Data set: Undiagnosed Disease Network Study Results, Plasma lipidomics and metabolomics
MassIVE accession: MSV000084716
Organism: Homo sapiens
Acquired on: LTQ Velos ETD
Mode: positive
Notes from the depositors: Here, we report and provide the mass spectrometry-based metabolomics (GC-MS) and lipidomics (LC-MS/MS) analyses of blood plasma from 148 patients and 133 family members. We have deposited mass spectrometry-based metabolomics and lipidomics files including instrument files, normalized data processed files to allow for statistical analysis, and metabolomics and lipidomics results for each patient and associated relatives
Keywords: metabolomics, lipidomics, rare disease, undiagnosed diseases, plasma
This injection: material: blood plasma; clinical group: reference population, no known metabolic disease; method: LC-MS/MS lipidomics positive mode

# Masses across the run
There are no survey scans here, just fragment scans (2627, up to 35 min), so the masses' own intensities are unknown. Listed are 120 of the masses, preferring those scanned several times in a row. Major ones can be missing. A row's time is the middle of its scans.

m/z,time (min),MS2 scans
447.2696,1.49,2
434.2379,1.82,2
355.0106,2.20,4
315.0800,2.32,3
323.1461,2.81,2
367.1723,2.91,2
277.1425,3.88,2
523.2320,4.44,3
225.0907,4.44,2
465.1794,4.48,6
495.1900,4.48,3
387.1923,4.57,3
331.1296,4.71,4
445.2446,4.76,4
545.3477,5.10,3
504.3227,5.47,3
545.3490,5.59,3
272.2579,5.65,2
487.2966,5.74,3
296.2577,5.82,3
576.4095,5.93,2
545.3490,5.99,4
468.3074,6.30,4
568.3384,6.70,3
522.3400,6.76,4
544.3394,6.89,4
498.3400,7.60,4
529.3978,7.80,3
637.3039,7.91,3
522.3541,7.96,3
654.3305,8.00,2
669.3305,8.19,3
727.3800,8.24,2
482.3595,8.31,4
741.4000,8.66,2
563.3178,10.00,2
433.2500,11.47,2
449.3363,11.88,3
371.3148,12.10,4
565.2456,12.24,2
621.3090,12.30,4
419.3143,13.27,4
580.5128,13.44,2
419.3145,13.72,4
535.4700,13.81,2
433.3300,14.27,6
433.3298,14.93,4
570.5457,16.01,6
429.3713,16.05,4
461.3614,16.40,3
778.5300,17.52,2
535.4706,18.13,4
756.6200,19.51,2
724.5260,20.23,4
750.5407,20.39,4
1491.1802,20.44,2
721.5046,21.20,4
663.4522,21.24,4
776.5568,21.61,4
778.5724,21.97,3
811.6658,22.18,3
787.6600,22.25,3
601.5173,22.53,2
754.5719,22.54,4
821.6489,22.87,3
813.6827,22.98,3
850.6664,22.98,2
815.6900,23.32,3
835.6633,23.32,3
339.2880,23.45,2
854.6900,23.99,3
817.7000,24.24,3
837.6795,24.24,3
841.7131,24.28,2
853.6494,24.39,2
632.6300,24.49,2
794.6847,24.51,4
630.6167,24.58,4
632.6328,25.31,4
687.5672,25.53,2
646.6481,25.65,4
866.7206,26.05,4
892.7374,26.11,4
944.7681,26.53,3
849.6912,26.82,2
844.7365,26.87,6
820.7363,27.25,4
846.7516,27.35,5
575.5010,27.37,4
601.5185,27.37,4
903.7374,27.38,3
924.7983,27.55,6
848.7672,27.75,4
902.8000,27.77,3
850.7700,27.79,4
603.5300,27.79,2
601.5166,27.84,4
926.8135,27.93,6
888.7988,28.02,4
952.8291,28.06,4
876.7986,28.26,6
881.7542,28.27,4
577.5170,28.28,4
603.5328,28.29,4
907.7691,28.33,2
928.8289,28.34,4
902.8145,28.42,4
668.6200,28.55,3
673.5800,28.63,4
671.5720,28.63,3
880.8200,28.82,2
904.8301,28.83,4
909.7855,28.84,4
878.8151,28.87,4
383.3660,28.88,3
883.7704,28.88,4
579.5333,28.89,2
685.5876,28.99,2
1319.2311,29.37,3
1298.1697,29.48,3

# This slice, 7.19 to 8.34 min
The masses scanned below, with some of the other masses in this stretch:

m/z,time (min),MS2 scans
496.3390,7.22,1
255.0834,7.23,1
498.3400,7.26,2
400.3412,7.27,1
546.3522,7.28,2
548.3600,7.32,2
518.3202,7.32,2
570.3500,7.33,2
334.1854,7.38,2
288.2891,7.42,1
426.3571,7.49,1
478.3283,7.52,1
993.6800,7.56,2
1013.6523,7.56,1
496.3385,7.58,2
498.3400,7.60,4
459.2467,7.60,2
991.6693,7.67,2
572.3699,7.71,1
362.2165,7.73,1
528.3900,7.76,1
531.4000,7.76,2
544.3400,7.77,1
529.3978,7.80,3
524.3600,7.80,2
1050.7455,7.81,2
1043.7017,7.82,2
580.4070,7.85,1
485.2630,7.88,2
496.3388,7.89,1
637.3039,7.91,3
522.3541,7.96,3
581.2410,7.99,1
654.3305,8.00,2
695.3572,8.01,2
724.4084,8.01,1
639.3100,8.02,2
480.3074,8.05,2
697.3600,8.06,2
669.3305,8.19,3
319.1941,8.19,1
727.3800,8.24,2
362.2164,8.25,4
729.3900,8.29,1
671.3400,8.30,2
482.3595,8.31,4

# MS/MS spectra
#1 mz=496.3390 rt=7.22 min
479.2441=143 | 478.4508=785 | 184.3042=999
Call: Best ion formula, uncertain: C24H51NO7P+. Much of the strong signal is not assigned to this ion.

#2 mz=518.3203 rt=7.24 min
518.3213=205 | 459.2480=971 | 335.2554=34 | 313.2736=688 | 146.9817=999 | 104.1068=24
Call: Tentatively the lipid LPC 16:0 (C24H50NO7P, [M+Na]+).
Assigned peaks: 146.9817 C2H5NaO4P+ | 313.2736 C19H37O3+ | 459.2480 C21H41NaO7P+ (C3H9N lost) | 518.3213 C24H50NNaO7P+ (precursor)

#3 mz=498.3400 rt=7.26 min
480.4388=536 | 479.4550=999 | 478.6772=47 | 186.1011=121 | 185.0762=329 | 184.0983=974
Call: Best ion formula, uncertain: C27H48NO7+. A better scan would help confirm this. Much of the strong signal is not assigned to this ion.

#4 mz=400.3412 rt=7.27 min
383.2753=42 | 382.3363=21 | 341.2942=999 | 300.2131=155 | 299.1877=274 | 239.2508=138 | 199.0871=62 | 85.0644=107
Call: Ion formula C23H46NO4+; adduct and structure open. A better scan would help confirm this.

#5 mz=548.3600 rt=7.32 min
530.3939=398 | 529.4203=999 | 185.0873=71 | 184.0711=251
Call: Best ion formula, uncertain: C28H53NO7P+. The selected precursor is its M+2 isotope peak.

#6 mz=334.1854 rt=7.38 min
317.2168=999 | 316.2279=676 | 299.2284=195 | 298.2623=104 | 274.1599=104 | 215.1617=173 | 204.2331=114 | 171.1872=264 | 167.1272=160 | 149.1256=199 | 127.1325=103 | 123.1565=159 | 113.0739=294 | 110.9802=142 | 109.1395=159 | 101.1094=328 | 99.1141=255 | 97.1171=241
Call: Ion formula C15H28NO7+; adduct and structure open. A better scan would help confirm this. Much of the strong signal is not assigned to this ion.

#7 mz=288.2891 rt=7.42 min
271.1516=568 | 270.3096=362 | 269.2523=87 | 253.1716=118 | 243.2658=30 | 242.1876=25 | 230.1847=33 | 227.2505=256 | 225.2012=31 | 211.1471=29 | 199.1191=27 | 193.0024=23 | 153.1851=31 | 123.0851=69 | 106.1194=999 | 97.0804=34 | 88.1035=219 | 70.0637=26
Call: Best ion formula, uncertain: C17H38NO2+. Much of the strong signal is not assigned to this ion.

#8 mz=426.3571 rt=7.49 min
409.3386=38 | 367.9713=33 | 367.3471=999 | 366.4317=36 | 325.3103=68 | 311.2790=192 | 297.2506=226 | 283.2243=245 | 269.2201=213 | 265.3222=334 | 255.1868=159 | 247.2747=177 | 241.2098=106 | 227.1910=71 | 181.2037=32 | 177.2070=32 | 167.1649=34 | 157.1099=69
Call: Best ion formula, uncertain: C25H48NO4+. A better scan would help confirm this.

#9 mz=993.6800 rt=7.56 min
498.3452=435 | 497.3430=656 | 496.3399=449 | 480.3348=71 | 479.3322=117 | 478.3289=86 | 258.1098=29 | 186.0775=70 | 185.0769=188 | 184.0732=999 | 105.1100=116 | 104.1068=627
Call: Best ion formula, uncertain: C48H101N2O14P2+. The selected precursor is its M+2 isotope peak.

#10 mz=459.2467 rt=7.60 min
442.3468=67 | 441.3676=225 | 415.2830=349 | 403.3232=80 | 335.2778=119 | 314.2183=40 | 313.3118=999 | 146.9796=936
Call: Best ion formula, uncertain: C21H41NaO7P+.

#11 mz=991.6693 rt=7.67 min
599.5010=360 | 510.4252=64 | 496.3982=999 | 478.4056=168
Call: Ion formula C48H101N2O14P2+; adduct and structure open. A better scan would help confirm this.
Assigned peaks: 496.3982 C29H54NO5+ | 510.4252 C27H61NO5P+

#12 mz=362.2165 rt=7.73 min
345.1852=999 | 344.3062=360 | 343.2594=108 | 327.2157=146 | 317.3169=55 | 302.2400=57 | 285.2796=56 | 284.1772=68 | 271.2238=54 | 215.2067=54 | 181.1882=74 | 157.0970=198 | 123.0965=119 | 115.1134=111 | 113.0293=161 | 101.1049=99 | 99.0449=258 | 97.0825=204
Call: Ion formula C17H32NO7+; adduct and structure open. A better scan would help confirm this.

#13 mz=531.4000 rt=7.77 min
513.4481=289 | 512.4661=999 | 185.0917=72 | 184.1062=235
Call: Best ion formula, uncertain: C33H55O5+. A better scan would help confirm this. Much of the strong signal is not assigned to this ion.

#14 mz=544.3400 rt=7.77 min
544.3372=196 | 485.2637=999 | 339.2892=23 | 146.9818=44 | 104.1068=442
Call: Probably LPC 20:4, C28H50NO7P, as [M+H]+.
Assigned peaks: 104.1068 C5H14NO+ | 485.2637 C25H42O7P+ (C3H9N lost) | 544.3372 C28H51NO7P+ (precursor)

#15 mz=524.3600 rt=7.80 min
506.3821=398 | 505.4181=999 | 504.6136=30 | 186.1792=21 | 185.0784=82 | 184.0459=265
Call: Best ion formula, uncertain: C26H53NO7P+. The selected precursor is its M+2 isotope peak.

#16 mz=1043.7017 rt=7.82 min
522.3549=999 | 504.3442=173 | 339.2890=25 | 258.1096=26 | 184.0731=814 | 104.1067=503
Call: Ion formula C52H105N2O14P2+; adduct and structure open. Likely class: Glycerophospholipids.
Assigned peaks: 104.1067 C5H14NO+ | 184.0731 C5H15NO4P+

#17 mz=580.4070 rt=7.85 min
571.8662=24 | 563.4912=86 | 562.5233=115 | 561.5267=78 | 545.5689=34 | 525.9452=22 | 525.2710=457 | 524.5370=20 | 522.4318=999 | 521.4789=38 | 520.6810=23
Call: Best ion formula, uncertain: C28H59N3O7P+. A better scan would help confirm this. Much of the strong signal is not assigned to this ion.

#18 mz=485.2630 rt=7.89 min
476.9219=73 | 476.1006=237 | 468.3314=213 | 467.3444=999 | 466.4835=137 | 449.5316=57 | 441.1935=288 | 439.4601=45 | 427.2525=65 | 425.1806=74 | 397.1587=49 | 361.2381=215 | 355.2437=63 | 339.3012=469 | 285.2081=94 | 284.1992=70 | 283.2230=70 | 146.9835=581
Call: Ion formula C23H43NaO7P+; adduct and structure open. A better scan would help confirm this.

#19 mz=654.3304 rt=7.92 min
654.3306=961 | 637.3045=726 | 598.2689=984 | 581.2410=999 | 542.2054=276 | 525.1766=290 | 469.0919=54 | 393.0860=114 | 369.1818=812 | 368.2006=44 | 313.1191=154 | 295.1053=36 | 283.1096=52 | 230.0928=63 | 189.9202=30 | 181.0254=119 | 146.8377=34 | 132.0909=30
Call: Best ion formula, uncertain: C33H54NO8P2+. A better scan would help confirm this.
Assigned peaks: 181.0254 C5H10O5P+ | 230.0928 C10H17NO3P+ | 283.1096 C14H20O4P+ | 313.1191 C15H22O5P+ | 369.1818 C19H30O5P+ | 393.0860 C15H23O8P2+ | 542.2054 C25H38NO8P2+ (C8H16 lost) | 581.2410 C29H43O8P2+ (C4H11N lost) | 598.2689 C29H46NO8P2+ (C4H8 lost) | 637.3045 C33H51O8P2+ (NH3 lost) | 654.3306 C33H54NO8P2+ (precursor)

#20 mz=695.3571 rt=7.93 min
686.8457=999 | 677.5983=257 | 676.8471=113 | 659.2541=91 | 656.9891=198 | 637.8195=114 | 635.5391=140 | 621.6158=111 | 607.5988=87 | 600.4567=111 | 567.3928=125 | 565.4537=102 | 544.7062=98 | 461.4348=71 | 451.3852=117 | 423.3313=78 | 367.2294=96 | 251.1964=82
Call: Best ion formula, uncertain: C35H57N2O8P2+. This ion alone may not settle the call.

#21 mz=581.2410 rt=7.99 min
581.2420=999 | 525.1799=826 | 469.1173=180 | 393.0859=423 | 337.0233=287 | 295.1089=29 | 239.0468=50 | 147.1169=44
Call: Mass differences fit C4H8 to 525.1799. Fragments with one fitting formula: 147.1169 C11H15+. Formula candidates: C29H43O8P2+, score 0.19. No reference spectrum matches.

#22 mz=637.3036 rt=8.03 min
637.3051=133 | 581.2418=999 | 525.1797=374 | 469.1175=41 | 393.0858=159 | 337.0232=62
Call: Best ion formula, uncertain: C33H51O8P2+. This ion alone may not settle the call.
Assigned peaks: 337.0232 C11H15O8P2+ | 393.0858 C15H23O8P2+ | 469.1175 C21H27O8P2+ (C12H24 lost) | 525.1797 C25H35O8P2+ (C8H16 lost) | 581.2418 C29H43O8P2+ (C4H8 lost) | 637.3051 C33H51O8P2+ (precursor)

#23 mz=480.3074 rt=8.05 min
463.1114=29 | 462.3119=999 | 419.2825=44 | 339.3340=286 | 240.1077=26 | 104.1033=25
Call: Best ion formula, uncertain: C23H47NO7P+. Much of the strong signal is not assigned to this ion.

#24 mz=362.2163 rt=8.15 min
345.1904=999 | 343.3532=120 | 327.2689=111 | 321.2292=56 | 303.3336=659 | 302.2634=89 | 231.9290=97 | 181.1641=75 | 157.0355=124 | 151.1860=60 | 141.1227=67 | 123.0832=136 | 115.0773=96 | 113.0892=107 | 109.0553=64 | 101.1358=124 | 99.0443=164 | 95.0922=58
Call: Ion formula C17H32NO7+; adduct and structure open. A better scan would help confirm this.

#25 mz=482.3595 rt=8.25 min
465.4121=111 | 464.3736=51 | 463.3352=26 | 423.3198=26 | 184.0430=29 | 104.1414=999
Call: Ion formula C24H53NO6P+; adduct and structure open. A better scan would help confirm this. Much of the strong signal is not assigned to this ion.

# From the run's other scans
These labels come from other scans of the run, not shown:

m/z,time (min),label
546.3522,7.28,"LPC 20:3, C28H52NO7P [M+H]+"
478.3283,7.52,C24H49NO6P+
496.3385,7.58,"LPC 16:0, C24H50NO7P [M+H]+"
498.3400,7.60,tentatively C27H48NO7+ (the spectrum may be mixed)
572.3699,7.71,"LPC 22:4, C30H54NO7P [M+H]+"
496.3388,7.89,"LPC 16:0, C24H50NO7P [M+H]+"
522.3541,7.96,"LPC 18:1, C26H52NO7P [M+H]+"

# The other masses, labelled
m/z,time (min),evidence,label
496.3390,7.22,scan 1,tentatively C24H51NO7P+ (the spectrum may be mixed)
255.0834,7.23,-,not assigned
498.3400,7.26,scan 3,tentatively C27H48NO7+ (the spectrum may be mixed)
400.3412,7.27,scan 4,probably C23H46NO4+
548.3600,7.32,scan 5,perhaps an isotope peak of C28H53NO7P+
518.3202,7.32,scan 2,"tentatively LPC 16:0, C24H50NO7P [M+Na]+"
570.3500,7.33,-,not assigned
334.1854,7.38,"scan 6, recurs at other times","probably C15H28NO7+ (the spectrum may be mixed) (perhaps background, or a peak's tail)"
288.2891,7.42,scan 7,tentatively C17H38NO2+ (the spectrum may be mixed)
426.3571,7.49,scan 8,tentatively C25H48NO4+
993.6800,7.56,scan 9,perhaps an isotope peak of C48H101N2O14P2+
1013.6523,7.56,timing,probably [2M+Na]+ of the molecule that gives 496.3385 (LPC 16:0)
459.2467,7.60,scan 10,tentatively C21H41NaO7P+
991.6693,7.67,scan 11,probably C48H101N2O14P2+
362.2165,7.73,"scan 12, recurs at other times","probably C17H32NO7+ (perhaps background, or a peak's tail)"
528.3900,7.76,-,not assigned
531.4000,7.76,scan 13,tentatively C33H55O5+ (the spectrum may be mixed)
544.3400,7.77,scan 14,"likely LPC 20:4, C28H50NO7P [M+H]+"
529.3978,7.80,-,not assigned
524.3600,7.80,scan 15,perhaps an isotope peak of C26H53NO7P+
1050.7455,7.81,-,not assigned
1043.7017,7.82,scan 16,C52H105N2O14P2+
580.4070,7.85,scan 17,tentatively C28H59N3O7P+ (the spectrum may be mixed)
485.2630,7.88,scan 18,probably C23H43NaO7P+
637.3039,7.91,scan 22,tentatively C33H51O8P2+
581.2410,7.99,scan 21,not assigned
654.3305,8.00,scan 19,tentatively C33H54NO8P2+
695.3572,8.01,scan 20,tentatively C35H57N2O8P2+
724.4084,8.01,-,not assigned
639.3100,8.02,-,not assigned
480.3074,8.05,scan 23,tentatively C23H47NO7P+ (the spectrum may be mixed)
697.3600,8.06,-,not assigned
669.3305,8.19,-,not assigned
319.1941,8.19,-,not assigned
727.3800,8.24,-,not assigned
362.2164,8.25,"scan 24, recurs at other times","probably C17H32NO7+ (perhaps background, or a peak's tail)"
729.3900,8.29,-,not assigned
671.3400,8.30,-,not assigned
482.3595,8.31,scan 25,probably C24H53NO6P+ (the spectrum may be mixed)

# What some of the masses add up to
- At 7.58 min, 2 masses probably come from one molecule, LPC 16:0 (C24H50NO7P): 496.3385 [M+H]+ and 1013.6523 [2M+Na]+.